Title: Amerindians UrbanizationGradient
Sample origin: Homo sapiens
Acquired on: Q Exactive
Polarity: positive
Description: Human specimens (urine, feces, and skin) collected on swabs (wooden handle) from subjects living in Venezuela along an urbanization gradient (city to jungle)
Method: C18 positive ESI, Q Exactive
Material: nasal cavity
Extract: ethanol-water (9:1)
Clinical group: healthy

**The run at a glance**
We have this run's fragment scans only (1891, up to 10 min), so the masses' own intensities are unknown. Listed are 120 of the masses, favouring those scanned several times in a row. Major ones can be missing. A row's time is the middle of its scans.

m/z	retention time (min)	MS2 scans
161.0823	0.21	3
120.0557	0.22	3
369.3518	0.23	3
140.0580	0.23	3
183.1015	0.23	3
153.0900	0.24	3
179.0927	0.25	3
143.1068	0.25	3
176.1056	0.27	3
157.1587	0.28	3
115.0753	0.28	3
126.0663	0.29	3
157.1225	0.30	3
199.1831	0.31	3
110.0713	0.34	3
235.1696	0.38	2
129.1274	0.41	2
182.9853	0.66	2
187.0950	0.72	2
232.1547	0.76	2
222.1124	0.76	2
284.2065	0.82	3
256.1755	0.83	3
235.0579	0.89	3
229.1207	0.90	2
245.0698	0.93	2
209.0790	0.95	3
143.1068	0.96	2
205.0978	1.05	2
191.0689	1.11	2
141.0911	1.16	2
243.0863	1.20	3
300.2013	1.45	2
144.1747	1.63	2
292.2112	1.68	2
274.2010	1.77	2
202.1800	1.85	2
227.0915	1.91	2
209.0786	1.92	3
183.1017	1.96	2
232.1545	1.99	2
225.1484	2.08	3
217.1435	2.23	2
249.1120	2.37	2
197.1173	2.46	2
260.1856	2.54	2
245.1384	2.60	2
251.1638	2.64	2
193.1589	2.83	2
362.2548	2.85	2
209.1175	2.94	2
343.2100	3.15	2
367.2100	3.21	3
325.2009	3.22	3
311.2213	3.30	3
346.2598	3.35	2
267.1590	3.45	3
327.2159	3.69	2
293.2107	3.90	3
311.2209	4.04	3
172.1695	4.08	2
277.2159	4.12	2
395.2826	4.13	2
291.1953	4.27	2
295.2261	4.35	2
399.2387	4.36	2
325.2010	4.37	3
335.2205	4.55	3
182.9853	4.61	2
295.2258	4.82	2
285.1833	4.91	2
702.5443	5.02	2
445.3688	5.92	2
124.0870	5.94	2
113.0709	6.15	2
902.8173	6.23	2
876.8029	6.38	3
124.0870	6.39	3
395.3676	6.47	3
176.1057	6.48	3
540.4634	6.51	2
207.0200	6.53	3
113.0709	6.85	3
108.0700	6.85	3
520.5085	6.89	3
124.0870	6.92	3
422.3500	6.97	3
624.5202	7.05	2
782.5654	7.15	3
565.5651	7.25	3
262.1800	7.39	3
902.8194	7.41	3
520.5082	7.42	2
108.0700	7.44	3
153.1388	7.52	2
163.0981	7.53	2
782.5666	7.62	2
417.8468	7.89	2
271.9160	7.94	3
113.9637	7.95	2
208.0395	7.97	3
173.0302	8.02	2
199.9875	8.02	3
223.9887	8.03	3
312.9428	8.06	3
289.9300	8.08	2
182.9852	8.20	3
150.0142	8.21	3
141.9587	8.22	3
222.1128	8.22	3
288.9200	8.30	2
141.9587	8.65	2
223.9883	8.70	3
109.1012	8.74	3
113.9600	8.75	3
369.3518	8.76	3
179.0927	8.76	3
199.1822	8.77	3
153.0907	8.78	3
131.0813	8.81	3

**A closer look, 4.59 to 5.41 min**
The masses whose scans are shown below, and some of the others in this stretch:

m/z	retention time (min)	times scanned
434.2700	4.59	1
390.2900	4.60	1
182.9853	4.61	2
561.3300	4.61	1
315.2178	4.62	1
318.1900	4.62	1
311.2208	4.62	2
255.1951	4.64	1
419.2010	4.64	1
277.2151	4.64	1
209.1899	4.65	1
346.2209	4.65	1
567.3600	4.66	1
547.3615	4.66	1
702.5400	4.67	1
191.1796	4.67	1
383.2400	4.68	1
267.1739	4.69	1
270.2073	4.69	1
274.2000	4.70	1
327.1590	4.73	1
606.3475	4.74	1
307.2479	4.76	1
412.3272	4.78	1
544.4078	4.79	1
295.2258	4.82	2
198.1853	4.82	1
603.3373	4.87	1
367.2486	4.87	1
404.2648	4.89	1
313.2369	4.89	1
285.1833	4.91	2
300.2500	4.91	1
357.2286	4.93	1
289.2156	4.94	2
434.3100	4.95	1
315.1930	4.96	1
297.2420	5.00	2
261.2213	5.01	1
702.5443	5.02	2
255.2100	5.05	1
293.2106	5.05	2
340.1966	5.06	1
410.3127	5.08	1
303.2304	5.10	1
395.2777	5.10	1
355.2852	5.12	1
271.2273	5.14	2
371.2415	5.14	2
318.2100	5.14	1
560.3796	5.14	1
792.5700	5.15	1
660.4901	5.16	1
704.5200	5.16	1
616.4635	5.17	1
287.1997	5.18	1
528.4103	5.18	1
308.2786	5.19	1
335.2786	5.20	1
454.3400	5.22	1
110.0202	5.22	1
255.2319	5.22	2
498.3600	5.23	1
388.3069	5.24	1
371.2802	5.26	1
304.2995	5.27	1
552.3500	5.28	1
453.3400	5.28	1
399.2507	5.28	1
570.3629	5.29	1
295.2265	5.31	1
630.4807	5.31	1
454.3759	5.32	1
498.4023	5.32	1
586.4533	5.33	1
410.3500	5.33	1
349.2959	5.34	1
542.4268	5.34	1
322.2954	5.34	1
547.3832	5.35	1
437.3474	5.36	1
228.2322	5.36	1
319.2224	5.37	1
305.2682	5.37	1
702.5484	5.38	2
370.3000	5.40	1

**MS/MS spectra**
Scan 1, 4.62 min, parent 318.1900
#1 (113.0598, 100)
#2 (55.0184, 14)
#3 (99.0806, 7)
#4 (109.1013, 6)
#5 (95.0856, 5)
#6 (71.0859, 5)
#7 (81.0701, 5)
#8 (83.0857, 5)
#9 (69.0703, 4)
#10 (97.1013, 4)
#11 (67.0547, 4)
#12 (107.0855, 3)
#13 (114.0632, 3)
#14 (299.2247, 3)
Ion C15H28NO6+, likely [M+NH4]+ of C15H24O6; structure open.
Chance of each structure for C15H24O6 [M+NH4]+: 2-[2-(2-prop-2-enoyloxypropoxy)propoxy]propyl prop-2-enoate, C=CC(=O)OCC(C)OCC(C)OCC(C)OC(=O)C=C 0.22; C=CC(=O)OCC(C)OCC(C)OC(C)COC(=O)C=C 0.17; C=CC(=O)OC(C)COCC(C)OCC(C)OC(=O)C=C 0.10; 3-[3-(3-prop-2-enoyloxypropoxy)propoxy]propyl prop-2-enoate, C=CC(=O)OCCCOCCCOCCCOC(=O)C=C 0.04; something else 0.47
Peak assignments: 55.0184 C3H3O+; 69.0703 C5H9+; 71.0859 C5H11+; 81.0701 C6H9+; 83.0857 C6H11+; 95.0856 C7H11+; 97.1013 C7H13+; 99.0806 C6H11O+; 109.1013 C8H13+; 113.0598 C6H9O2+

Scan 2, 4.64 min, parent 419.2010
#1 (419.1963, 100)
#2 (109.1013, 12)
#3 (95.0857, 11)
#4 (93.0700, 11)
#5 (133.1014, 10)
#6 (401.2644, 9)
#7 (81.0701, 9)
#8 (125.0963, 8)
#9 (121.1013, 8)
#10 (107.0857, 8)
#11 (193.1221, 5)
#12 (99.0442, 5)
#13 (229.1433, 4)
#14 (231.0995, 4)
Small ions: 133.1014 C10H13+, 125.0963 C8H13O+, 109.1013 C8H13+, 107.0857 C8H11+, 99.0442 C5H7O2+, 95.0857 C7H11+, 93.0700 C7H9+, 81.0701 C6H9+. No confident formula. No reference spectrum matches.

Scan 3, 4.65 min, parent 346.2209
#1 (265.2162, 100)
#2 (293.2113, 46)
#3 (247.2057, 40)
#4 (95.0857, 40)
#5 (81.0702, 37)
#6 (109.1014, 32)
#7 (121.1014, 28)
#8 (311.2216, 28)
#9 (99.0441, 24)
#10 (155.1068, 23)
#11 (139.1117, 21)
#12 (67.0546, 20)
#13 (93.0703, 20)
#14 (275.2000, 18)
Best ion formula, uncertain: C17H32NO6+. Another ion of the same compound would help confirm this.
Peak assignments: 67.0546 C5H7+; 81.0702 C6H9+; 93.0703 C7H9+; 95.0857 C7H11+; 99.0441 C5H7O2+; 109.1014 C8H13+; 139.1117 C9H15O+; 155.1068 C9H15O2+

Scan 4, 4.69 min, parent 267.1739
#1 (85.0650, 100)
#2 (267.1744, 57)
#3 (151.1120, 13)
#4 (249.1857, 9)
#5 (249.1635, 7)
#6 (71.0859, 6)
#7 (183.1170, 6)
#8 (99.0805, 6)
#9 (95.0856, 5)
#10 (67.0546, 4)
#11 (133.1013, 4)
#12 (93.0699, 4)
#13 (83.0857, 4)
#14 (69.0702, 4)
Best ion formula, uncertain: C19H23O+.
Peak assignments: 67.0546 C5H7+; 71.0859 C5H11+; 85.0650 C5H9O+; 95.0856 C7H11+; 99.0805 C6H11O+; 151.1120 C10H15O+; 183.1170 C14H15+ (loss of C5H8O); 249.1635 C19H21+ (loss of H2O); 267.1744 C19H23O+ (precursor)

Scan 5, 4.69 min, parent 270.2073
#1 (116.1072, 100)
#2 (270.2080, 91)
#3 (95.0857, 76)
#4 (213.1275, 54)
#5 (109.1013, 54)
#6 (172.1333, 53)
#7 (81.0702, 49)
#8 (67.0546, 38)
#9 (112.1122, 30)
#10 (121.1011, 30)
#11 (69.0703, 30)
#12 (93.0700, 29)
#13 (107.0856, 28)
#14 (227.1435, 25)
Ion C15H28NO3+, likely [M+H]+ of C15H27NO3; structure open.
Peak assignments: 67.0546 C5H7+; 69.0703 C5H9+; 81.0702 C6H9+; 93.0700 C7H9+; 95.0857 C7H11+; 107.0856 C8H11+; 109.1013 C8H13+; 112.1122 C7H14N+; 116.1072 C6H14NO+; 172.1333 C9H18NO2+ (loss of C6H10O); 270.2080 C15H28NO3+ (precursor)

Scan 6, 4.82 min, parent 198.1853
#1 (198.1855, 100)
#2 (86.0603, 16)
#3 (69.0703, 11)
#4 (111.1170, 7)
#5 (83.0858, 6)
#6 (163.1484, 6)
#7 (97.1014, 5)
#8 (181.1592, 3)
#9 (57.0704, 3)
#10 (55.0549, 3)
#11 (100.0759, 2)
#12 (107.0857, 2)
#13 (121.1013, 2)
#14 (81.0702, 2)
Ion C12H24NO+, likely [M+H]+ of C12H23NO; structure open.
Peak assignments: 55.0549 C4H7+; 57.0704 C4H9+; 69.0703 C5H9+; 81.0702 C6H9+; 83.0858 C6H11+; 86.0603 C4H8NO+; 97.1014 C7H13+; 100.0759 C5H10NO+ (loss of C7H14); 107.0857 C8H11+; 111.1170 C8H15+ (loss of C4H9NO); 163.1484 C12H19+ (loss of H2O + NH3); 181.1592 C12H21O+ (loss of NH3); 198.1855 C12H24NO+ (precursor)

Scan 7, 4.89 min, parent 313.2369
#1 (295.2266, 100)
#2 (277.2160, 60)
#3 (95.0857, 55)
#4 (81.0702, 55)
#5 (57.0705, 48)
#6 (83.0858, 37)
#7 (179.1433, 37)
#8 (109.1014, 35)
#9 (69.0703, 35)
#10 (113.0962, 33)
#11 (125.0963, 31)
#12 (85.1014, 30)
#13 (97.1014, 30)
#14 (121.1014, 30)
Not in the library, but it fragments like FA 18:2 offset by +31.9898 = +O2. Likely C18H32O4, observed as [M+H]+. Most simply two more oxygens, position undetermined. The scaffold is a hypothesis.
Peak assignments: 57.0705 C4H9+; 69.0703 C5H9+; 81.0702 C6H9+; 83.0858 C6H11+; 85.1014 C6H13+; 95.0857 C7H11+; 97.1014 C7H13+; 109.1014 C8H13+; 125.0963 C8H13O+; 179.1433 C12H19O+; 277.2160 C18H29O2+ (loss of 2 H2O); 295.2266 C18H31O3+ (loss of H2O)

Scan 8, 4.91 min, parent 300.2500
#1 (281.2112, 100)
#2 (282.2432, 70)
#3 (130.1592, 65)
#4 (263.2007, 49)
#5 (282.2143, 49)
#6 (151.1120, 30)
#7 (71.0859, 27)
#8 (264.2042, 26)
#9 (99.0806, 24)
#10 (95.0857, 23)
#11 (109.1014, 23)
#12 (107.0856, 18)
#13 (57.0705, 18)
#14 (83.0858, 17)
Small ions: 130.1592 C8H20N+, 99.0806 C6H11O+, 95.0857 C7H11+, 83.0858 C6H11+, 71.0859 C5H11+, 57.0705 C4H9+. No confident formula. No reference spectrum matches.

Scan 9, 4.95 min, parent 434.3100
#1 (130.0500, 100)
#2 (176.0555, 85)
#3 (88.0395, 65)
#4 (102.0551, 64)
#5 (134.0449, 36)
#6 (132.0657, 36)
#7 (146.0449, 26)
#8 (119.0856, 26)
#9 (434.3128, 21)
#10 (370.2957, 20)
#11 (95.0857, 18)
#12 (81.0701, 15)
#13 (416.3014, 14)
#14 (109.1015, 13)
Ion C22H44NO7+, likely [M+H]+ of C22H43NO7; structure open.
Chance of each structure for C22H43NO7 [M+H]+: CCCCCCCCCCCCCCC(O)C(O)C(CO)N(CC(=O)O)CC(=O)O (in silico) 0.07; CCCCCCCCCCCCCCC(O)C(O)C(CO)NC(CC(=O)O)C(=O)O (in silico) 0.05; something else 0.88
Peak assignments: 81.0701 C6H9+; 88.0395 C3H6NO2+; 95.0857 C7H11+; 102.0551 C4H8NO2+; 109.1015 C8H13+; 119.0856 C9H11+; 130.0500 C5H8NO3+; 132.0657 C5H10NO3+; 134.0449 C4H8NO4+; 146.0449 C5H8NO4+; 176.0555 C6H10NO5+; 370.2957 C21H40NO4+ (loss of CH2O2 + H2O); 416.3014 C22H42NO6+ (loss of H2O); 434.3128 C22H44NO7+ (precursor)

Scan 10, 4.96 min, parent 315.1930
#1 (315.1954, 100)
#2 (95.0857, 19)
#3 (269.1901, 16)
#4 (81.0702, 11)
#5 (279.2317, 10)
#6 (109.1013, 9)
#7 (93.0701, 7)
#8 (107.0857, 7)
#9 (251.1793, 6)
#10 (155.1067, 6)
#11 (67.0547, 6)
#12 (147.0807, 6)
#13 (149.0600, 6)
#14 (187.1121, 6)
Composition C18H28NaO3+; not identified further. Another ion of the same compound would help confirm this.
Peak assignments: 67.0547 C5H7+; 81.0702 C6H9+; 93.0701 C7H9+; 95.0857 C7H11+; 107.0857 C8H11+; 109.1013 C8H13+; 147.0807 C10H11O+; 149.0600 C9H9O2+; 155.1067 C9H15O2+; 187.1121 C13H15O+; 315.1954 C18H28NaO3+ (precursor)

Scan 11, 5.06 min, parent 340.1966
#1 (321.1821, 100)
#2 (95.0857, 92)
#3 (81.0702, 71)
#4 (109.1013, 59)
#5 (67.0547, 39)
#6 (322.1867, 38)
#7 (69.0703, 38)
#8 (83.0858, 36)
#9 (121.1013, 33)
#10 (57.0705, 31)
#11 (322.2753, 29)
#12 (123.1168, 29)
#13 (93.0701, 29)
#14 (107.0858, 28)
Best ion formula, uncertain: C20H28NaO3+. The selected precursor is its M+1 isotope peak.

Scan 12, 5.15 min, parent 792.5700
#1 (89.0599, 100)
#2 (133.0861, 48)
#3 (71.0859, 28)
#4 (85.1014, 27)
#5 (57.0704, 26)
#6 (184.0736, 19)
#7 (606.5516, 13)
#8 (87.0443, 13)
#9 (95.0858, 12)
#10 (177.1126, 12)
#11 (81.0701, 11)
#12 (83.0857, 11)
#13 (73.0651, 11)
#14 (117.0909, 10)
[M+NH4]+ of C38H78O15; a weak lead is CCCCCCCCCCOCCOCCOCCOCCOCCOCCOCCOCCOCCOCCOCCOCCOCCOCCO or something close to it.
Peak assignments: 57.0704 C4H9+; 71.0859 C5H11+; 73.0651 C4H9O+; 81.0701 C6H9+; 83.0857 C6H11+; 85.1014 C6H13+; 87.0443 C4H7O2+; 89.0599 C4H9O2+; 95.0858 C7H11+; 117.0909 C6H13O2+; 133.0861 C6H13O3+; 177.1126 C8H17O4+

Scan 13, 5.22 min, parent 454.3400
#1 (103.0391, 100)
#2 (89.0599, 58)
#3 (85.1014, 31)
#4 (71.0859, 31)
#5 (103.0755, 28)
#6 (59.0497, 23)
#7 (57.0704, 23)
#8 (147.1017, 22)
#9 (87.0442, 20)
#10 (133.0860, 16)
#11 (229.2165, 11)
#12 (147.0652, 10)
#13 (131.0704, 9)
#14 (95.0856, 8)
Ion C22H48NO8+, likely [M+NH4]+ of C22H44O8; structure open.
Chance of each structure for C22H44O8 [M+NH4]+: CCCCCCCCCCOCCOCCOCCOCCOCCOCC(=O)O 0.24; something else 0.76
Peak assignments: 57.0704 C4H9+; 59.0497 C3H7O+; 71.0859 C5H11+; 85.1014 C6H13+; 87.0442 C4H7O2+; 89.0599 C4H9O2+; 95.0856 C7H11+; 103.0391 C4H7O3+; 103.0755 C5H11O2+; 131.0704 C6H11O3+; 133.0860 C6H13O3+; 147.0652 C6H11O4+; 147.1017 C7H15O3+; 229.2165 C14H29O2+

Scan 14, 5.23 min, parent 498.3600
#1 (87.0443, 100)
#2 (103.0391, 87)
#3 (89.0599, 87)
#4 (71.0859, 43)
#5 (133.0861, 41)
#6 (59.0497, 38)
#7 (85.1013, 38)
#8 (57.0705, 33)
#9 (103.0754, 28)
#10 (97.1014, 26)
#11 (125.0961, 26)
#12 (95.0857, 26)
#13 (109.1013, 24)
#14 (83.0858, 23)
Small ions: 133.0861 C6H13O3+, 109.1013 C8H13+, 103.0754 C5H11O2+, 103.0391 C4H7O3+, 97.1014 C7H13+, 95.0857 C7H11+, 89.0599 C4H9O2+, 87.0443 C4H7O2+, 85.1013 C6H13+, 83.0858 C6H11+, 71.0859 C5H11+, 59.0497 C3H7O+, 57.0705 C4H9+. Commonly read as 133.0861 (polyethylene glycol unit), 89.0599 (polyethylene glycol unit), though other structures fit. No confident formula. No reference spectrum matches.

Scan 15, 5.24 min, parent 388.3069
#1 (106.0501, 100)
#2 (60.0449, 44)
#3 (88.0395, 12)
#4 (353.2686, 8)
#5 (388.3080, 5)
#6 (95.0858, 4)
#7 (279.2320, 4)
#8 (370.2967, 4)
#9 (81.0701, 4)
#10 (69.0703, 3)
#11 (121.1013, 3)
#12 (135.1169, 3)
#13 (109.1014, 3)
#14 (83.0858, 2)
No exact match. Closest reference: 3-hydroxyhexadecanoyl serine, CCCCCCCCCCCCCC(O)CC(=O)NC(CO)C(=O)O ([M+H]+ 360.2744), shifted by +28.0313 (+C2H4). Likely C21H41NO5, observed as [M+H]+. Likely change: C2H4 more (chain two carbons longer, or two methyls).
Peak assignments: 60.0449 C2H6NO+; 69.0703 C5H9+; 81.0701 C6H9+; 83.0858 C6H11+; 88.0395 C3H6NO2+; 95.0858 C7H11+; 106.0501 C3H8NO3+; 109.1014 C8H13+; 135.1169 C10H15+; 370.2967 C21H40NO4+ (loss of H2O); 388.3080 C21H42NO5+ (precursor)

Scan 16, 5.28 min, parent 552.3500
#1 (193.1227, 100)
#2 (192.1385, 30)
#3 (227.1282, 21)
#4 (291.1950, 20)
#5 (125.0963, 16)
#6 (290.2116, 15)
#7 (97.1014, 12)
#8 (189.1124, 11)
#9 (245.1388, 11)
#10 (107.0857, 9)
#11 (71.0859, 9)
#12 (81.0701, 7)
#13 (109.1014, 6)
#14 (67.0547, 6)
Small ions: 125.0963 C8H13O+, 109.1014 C8H13+, 107.0857 C8H11+, 97.1014 C7H13+, 81.0701 C6H9+, 71.0859 C5H11+, 67.0547 C5H7+. Formula candidates: C28H51NNaO8+, score 0.16; C25H50N3O10+, score 0.11. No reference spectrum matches.

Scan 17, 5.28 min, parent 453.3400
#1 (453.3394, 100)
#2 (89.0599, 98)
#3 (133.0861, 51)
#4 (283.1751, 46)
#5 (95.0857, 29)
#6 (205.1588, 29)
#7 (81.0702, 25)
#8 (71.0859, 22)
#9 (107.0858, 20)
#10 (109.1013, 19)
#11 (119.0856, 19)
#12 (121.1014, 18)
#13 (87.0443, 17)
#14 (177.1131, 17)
Small ions: 133.0861 C6H13O3+, 119.0856 C9H11+, 109.1013 C8H13+, 107.0858 C8H11+, 95.0857 C7H11+, 89.0599 C4H9O2+, 87.0443 C4H7O2+, 81.0702 C6H9+, 71.0859 C5H11+. Commonly read as 133.0861 (polyethylene glycol unit), 89.0599 (polyethylene glycol unit), though other structures fit. Formula candidates: C23H49O8+, score 0.45. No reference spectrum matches.

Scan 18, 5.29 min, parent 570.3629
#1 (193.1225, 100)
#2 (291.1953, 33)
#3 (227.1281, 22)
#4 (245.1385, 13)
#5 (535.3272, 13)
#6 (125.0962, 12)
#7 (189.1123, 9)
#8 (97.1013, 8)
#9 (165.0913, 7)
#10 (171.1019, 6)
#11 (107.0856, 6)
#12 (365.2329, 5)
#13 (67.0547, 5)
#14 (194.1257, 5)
Best ion formula, uncertain: C28H53NNaO9+. Another ion of the same compound would help confirm this.
Peak assignments: 67.0547 C5H7+; 97.1013 C7H13+; 107.0856 C8H11+; 125.0962 C8H13O+; 165.0913 C10H13O2+; 171.1019 C9H15O3+; 189.1123 C9H17O4+; 193.1225 C12H17O2+; 227.1281 C12H19O4+; 245.1385 C12H21O5+; 291.1953 C18H27O3+

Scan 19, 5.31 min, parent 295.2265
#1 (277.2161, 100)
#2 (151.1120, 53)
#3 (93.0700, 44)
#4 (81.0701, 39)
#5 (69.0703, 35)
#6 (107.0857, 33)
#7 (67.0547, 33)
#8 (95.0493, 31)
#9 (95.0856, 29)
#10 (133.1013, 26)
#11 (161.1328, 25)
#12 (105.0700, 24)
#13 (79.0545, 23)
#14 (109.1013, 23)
Ion C18H31O3+, likely [M+H]+ of C18H30O3; structure open.
Peak assignments: 67.0547 C5H7+; 69.0703 C5H9+; 79.0545 C6H7+; 81.0701 C6H9+; 93.0700 C7H9+; 95.0493 C6H7O+; 95.0856 C7H11+; 105.0700 C8H9+; 107.0857 C8H11+; 109.1013 C8H13+; 133.1013 C10H13+; 151.1120 C10H15O+; 161.1328 C12H17+; 277.2161 C18H29O2+ (loss of H2O)

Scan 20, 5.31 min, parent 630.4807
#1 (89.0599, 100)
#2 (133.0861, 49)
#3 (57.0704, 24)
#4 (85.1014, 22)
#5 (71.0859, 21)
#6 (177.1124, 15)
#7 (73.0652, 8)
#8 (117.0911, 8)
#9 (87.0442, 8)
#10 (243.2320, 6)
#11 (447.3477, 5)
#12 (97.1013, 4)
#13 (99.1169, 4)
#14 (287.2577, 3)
[M+NH4]+ of C31H64O11; a weak lead is CCCCCCCCCCCOCCOCCOCCOCCOCCOCCOCCOCCOCCOCCO or something close to it.
Peak assignments: 57.0704 C4H9+; 71.0859 C5H11+; 73.0652 C4H9O+; 85.1014 C6H13+; 87.0442 C4H7O2+; 89.0599 C4H9O2+; 97.1013 C7H13+; 117.0911 C6H13O2+; 133.0861 C6H13O3+; 177.1124 C8H17O4+; 243.2320 C15H31O2+

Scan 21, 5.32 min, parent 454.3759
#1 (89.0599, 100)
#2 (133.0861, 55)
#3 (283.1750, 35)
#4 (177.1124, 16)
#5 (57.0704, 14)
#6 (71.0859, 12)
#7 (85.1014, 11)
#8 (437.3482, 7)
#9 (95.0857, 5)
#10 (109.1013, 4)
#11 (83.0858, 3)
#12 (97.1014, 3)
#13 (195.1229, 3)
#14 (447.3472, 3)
[M+NH4]+ of C23H48O7; a weak lead is CCCCCCCCCCCOCCOCCOCCOCCOCCOCCO or something close to it.
Peak assignments: 57.0704 C4H9+; 71.0859 C5H11+; 85.1014 C6H13+; 89.0599 C4H9O2+; 95.0857 C7H11+; 109.1013 C8H13+; 133.0861 C6H13O3+; 177.1124 C8H17O4+; 283.1750 C12H27O7+; 437.3482 C23H49O7+ (loss of NH3)

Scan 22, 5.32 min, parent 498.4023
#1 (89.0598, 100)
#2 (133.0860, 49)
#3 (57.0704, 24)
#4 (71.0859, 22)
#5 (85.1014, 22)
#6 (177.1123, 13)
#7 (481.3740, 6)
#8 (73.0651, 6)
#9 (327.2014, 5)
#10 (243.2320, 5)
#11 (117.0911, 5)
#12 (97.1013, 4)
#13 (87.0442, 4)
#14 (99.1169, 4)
[M+NH4]+ of C25H52O8; a weak lead is CCCCCCCCCCCOCCOCCOCCOCCOCCOCCOCCO or something close to it.
Peak assignments: 57.0704 C4H9+; 71.0859 C5H11+; 73.0651 C4H9O+; 85.1014 C6H13+; 87.0442 C4H7O2+; 89.0598 C4H9O2+; 97.1013 C7H13+; 117.0911 C6H13O2+; 133.0860 C6H13O3+; 177.1123 C8H17O4+; 243.2320 C15H31O2+; 327.2014 C14H31O8+; 481.3740 C25H53O8+ (loss of NH3)

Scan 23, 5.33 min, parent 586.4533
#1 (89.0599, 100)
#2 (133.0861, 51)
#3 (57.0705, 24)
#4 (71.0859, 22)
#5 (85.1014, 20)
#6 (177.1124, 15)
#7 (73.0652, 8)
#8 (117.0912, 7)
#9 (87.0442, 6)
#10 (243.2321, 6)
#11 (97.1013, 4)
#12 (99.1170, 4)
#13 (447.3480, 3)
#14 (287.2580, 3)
[M+NH4]+ of C29H60O10; a weak lead is CCCCCCCCCCCOCCOCCOCCOCCOCCOCCOCCOCCOCCO or something close to it.
Peak assignments: 57.0705 C4H9+; 71.0859 C5H11+; 73.0652 C4H9O+; 85.1014 C6H13+; 87.0442 C4H7O2+; 89.0599 C4H9O2+; 97.1013 C7H13+; 117.0912 C6H13O2+; 133.0861 C6H13O3+; 177.1124 C8H17O4+; 243.2321 C15H31O2+

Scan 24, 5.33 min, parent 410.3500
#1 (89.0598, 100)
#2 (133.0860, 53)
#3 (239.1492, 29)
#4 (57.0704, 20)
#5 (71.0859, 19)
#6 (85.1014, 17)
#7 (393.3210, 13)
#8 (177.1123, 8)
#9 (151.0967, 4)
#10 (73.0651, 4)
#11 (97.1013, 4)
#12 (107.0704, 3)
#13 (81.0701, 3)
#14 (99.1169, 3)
[M+NH4]+ of C21H44O6; a weak lead is 2-[2-[2-[2-(2-undecoxyethoxy)ethoxy]ethoxy]ethoxy]ethanol, CCCCCCCCCCCOCCOCCOCCOCCOCCO or something close to it.
Peak assignments: 57.0704 C4H9+; 71.0859 C5H11+; 85.1014 C6H13+; 239.1492 C10H23O6+; 393.3210 C21H45O6+ (loss of NH3)

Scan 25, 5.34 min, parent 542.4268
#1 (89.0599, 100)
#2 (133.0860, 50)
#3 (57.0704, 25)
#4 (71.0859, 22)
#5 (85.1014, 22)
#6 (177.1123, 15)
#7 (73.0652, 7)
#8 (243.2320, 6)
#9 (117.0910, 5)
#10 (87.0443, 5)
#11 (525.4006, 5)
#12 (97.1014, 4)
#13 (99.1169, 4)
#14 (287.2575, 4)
[M+NH4]+ of C27H56O9; a weak lead is CCCCCCCCCCCOCCOCCOCCOCCOCCOCCOCCOCCO or something close to it. Class: Organooxygen compounds.
Peak assignments: 57.0704 C4H9+; 71.0859 C5H11+; 73.0652 C4H9O+; 85.1014 C6H13+; 87.0443 C4H7O2+; 89.0599 C4H9O2+; 117.0910 C6H13O2+; 133.0860 C6H13O3+; 177.1123 C8H17O4+; 243.2320 C15H31O2+; 525.4006 C27H57O9+ (loss of NH3)

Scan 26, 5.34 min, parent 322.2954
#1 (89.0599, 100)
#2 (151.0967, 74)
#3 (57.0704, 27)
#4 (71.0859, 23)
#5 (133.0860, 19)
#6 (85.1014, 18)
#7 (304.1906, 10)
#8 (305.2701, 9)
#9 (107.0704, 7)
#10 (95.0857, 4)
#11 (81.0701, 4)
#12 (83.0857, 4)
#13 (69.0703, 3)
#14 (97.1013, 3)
[M+NH4]+ of C17H36O4; probably 2-[2-(2-undecoxyethoxy)ethoxy]ethanol, CCCCCCCCCCCOCCOCCOCCO or a near isomer.
Peak assignments: 57.0704 C4H9+; 71.0859 C5H11+; 85.1014 C6H13+; 95.0857 C7H11+; 107.0704 C4H11O3+; 151.0967 C6H15O4+; 305.2701 C17H37O4+ (loss of NH3)

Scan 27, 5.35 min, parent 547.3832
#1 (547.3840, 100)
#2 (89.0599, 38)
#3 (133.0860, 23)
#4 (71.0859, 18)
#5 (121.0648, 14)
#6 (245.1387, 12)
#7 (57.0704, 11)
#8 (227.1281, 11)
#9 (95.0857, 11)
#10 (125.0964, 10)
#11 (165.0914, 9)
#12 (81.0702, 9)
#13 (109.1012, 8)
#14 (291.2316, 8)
Appears at about the same time as scan 25, and together they fit one molecule, C27H56O9, as [M+NH4]+ there and [M+Na]+ here. [M+Na]+ of C27H56O9; a weak lead is CCCCCCCCCCCOCCOCCOCCOCCOCCOCCOCCOCCO or something close to it. Another ion of the same compound would help confirm this.
Peak assignments: 57.0704 C4H9+; 71.0859 C5H11+; 81.0702 C6H9+; 89.0599 C4H9O2+; 95.0857 C7H11+; 109.1012 C8H13+; 121.0648 C8H9O+; 125.0964 C8H13O+; 133.0860 C6H13O3+; 165.0914 C10H13O2+; 227.1281 C12H19O4+; 245.1387 C12H21O5+; 291.2316 C19H31O2+; 547.3840 C27H56NaO9+ (precursor)

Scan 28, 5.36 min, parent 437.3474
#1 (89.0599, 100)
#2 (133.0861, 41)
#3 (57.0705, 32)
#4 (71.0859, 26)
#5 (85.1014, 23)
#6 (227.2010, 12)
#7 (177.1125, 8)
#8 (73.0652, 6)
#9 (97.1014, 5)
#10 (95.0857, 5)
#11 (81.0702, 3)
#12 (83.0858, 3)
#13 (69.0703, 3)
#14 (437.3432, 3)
[M+H]+ of C23H48O7; a weak lead is CCCCCCCCCCCOCCOCCOCCOCCOCCOCCO or something close to it. Class: Organooxygen compounds.
Peak assignments: 57.0705 C4H9+; 71.0859 C5H11+; 73.0652 C4H9O+; 85.1014 C6H13+; 89.0599 C4H9O2+; 95.0857 C7H11+; 97.1014 C7H13+; 133.0861 C6H13O3+; 177.1125 C8H17O4+; 227.2010 C14H27O2+; 437.3432 C23H49O7+ (precursor)

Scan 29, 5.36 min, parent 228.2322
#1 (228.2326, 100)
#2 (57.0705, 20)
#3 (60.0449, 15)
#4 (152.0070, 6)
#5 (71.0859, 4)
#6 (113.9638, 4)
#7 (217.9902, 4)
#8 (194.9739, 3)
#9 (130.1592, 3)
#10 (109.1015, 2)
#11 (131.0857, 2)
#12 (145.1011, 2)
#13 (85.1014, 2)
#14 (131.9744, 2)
Ion C14H30NO+, likely [M+H]+ of C14H29NO; structure open. A better scan would help confirm this.
Chance of each structure for C14H29NO [M+H]+: Tetradecanamide, CCCCCCCCCCCCCC(N)=O 0.12; 2-aminotetradec-3-en-1-ol, CCCCCCCCCCC=CC(N)CO 0.06; N-dodecylacetamide, CCCCCCCCCCCCNC(C)=O 0.03; something else 0.79
Peak assignments: 57.0705 C4H9+; 60.0449 C2H6NO+; 71.0859 C5H11+; 85.1014 C6H13+; 109.1015 C8H13+; 130.1592 C8H20N+ (loss of C6H10O); 228.2326 C14H30NO+ (precursor)

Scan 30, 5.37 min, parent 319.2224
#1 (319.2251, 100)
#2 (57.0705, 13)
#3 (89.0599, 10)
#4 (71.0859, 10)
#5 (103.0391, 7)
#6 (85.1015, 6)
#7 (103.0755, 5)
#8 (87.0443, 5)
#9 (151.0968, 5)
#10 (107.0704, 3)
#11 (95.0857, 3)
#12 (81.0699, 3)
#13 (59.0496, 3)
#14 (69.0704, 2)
Ion C18H32NaO3+, likely [M+Na]+ of C18H32O3; structure open.
Peak assignments: 57.0705 C4H9+; 59.0496 C3H7O+; 69.0704 C5H9+; 71.0859 C5H11+; 81.0699 C6H9+; 85.1015 C6H13+; 87.0443 C4H7O2+; 95.0857 C7H11+; 103.0391 C4H7O3+; 103.0755 C5H11O2+; 107.0704 C4H11O3+; 319.2251 C18H32NaO3+ (precursor)

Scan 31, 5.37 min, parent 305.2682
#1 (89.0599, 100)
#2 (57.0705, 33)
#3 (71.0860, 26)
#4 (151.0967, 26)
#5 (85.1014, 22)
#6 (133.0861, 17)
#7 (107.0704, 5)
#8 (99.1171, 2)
Appears at about the same time as scan 26, and together they fit one molecule, C17H36O4, as [M+NH4]+ there and [M+H]+ here. [M+H]+ of C17H36O4; probably 2-[2-(2-undecoxyethoxy)ethoxy]ethanol, CCCCCCCCCCCOCCOCCOCCO or a near isomer.
Peak assignments: 57.0705 C4H9+; 71.0860 C5H11+; 85.1014 C6H13+; 107.0704 C4H11O3+; 151.0967 C6H15O4+

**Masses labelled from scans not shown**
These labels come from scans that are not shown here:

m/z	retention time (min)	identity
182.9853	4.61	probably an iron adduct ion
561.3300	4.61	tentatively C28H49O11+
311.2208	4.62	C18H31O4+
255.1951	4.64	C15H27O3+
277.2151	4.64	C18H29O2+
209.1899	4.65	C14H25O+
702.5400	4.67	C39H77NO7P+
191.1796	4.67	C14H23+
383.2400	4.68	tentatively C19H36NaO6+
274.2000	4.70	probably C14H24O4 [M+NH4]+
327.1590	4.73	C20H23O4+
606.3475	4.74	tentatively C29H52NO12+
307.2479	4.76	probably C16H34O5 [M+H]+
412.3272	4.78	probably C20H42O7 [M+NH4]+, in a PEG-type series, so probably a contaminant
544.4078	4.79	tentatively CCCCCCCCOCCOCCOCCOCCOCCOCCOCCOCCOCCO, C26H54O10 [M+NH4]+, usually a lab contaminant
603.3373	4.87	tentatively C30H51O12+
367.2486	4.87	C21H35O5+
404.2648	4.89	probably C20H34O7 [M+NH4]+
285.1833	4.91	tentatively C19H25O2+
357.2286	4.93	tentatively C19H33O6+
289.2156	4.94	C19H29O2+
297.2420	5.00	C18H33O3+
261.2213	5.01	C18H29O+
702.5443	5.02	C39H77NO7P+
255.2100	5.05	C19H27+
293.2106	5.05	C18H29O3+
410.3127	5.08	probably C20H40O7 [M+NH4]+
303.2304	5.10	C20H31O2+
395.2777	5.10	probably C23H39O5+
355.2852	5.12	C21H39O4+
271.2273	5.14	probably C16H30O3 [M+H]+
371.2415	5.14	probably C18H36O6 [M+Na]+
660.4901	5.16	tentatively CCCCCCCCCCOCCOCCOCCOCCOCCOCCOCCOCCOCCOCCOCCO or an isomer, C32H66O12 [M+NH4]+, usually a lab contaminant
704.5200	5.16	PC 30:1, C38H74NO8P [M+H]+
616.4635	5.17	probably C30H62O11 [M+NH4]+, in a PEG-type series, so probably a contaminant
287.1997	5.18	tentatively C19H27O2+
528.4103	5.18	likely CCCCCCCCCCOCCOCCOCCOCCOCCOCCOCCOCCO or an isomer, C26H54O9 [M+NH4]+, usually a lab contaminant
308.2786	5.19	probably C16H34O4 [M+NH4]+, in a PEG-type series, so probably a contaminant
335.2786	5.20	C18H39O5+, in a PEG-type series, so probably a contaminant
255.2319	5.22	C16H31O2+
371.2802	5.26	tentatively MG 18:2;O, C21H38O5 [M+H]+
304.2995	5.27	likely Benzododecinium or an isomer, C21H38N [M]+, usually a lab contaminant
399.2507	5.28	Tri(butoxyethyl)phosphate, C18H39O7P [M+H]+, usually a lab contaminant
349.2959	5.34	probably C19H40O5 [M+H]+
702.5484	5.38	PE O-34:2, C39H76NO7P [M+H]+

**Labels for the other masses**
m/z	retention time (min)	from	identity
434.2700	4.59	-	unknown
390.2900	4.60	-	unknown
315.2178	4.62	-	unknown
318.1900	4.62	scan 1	probably C15H24O6 [M+NH4]+
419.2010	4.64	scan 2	unknown
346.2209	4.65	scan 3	tentatively C17H32NO6+
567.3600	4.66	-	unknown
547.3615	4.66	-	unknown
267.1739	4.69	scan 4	tentatively C19H23O+
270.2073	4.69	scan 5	probably C15H27NO3 [M+H]+
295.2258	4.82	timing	probably [M+H-H2O]+ of the molecule that gives 313.2369 (C18H32O4)
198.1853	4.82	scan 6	probably C12H23NO [M+H]+
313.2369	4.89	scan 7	probably C18H32O4 [M+H]+
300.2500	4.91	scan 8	unknown
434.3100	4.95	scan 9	probably C22H43NO7 [M+H]+
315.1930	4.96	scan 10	probably C18H28NaO3+
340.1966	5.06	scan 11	perhaps an isotope peak of C20H28NaO3+
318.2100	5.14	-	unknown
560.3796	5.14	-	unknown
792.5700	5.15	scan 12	tentatively CCCCCCCCCCOCCOCCOCCOCCOCCOCCOCCOCCOCCOCCOCCOCCOCCOCCO or an isomer, C38H78O15 [M+NH4]+, usually a lab contaminant
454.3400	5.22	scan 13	probably C22H44O8 [M+NH4]+
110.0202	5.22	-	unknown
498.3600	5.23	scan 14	unknown
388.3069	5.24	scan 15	probably C21H41NO5 [M+H]+
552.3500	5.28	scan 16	unknown
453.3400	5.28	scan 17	unknown
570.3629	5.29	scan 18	tentatively C28H53NNaO9+
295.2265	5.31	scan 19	probably C18H30O3 [M+H]+
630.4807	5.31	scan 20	tentatively CCCCCCCCCCCOCCOCCOCCOCCOCCOCCOCCOCCOCCOCCO or an isomer, C31H64O11 [M+NH4]+, usually a lab contaminant
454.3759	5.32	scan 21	tentatively CCCCCCCCCCCOCCOCCOCCOCCOCCOCCO or an isomer, C23H48O7 [M+NH4]+, usually a lab contaminant
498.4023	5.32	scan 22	tentatively CCCCCCCCCCCOCCOCCOCCOCCOCCOCCOCCO or an isomer, C25H52O8 [M+NH4]+, usually a lab contaminant
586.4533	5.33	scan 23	tentatively CCCCCCCCCCCOCCOCCOCCOCCOCCOCCOCCOCCOCCO or an isomer, C29H60O10 [M+NH4]+, usually a lab contaminant
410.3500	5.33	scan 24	tentatively 2-[2-[2-[2-(2-undecoxyethoxy)ethoxy]ethoxy]ethoxy]ethanol or an isomer, C21H44O6 [M+NH4]+, usually a lab contaminant
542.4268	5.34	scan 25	tentatively CCCCCCCCCCCOCCOCCOCCOCCOCCOCCOCCOCCO or an isomer, C27H56O9 [M+NH4]+, usually a lab contaminant
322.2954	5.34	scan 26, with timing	probably [M+NH4]+ of the molecule that gives 305.2682 (likely 2-[2-(2-undecoxyethoxy)ethoxy]ethanol or an isomer), usually a lab contaminant
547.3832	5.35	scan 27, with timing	probably [M+Na]+ of the molecule that gives 542.4268 (tentatively CCCCCCCCCCCOCCOCCOCCOCCOCCOCCOCCOCCO or an isomer), usually a lab contaminant
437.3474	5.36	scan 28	tentatively CCCCCCCCCCCOCCOCCOCCOCCOCCOCCO or an isomer, C23H48O7 [M+H]+, usually a lab contaminant
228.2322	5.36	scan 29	probably C14H29NO [M+H]+
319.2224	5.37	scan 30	probably C18H32O3 [M+Na]+
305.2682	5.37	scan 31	likely 2-[2-(2-undecoxyethoxy)ethoxy]ethanol or an isomer, C17H36O4 [M+H]+, usually a lab contaminant
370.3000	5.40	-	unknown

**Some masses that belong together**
- At 4.89 min, 2 masses probably come from one molecule, C18H32O4: 313.2369 [M+H]+ and 295.2258 [M+H-H2O]+.
- At 5.34 min, 2 masses probably come from one molecule, tentatively CCCCCCCCCCCOCCOCCOCCOCCOCCOCCOCCOCCO or an isomer (C27H56O9), usually a lab contaminant: 542.4268 [M+NH4]+ and 547.3832 [M+Na]+.
- At 5.37 min, 2 masses probably come from one molecule, likely 2-[2-(2-undecoxyethoxy)ethoxy]ethanol or an isomer (C17H36O4), usually a lab contaminant: 305.2682 [M+H]+ and 322.2954 [M+NH4]+.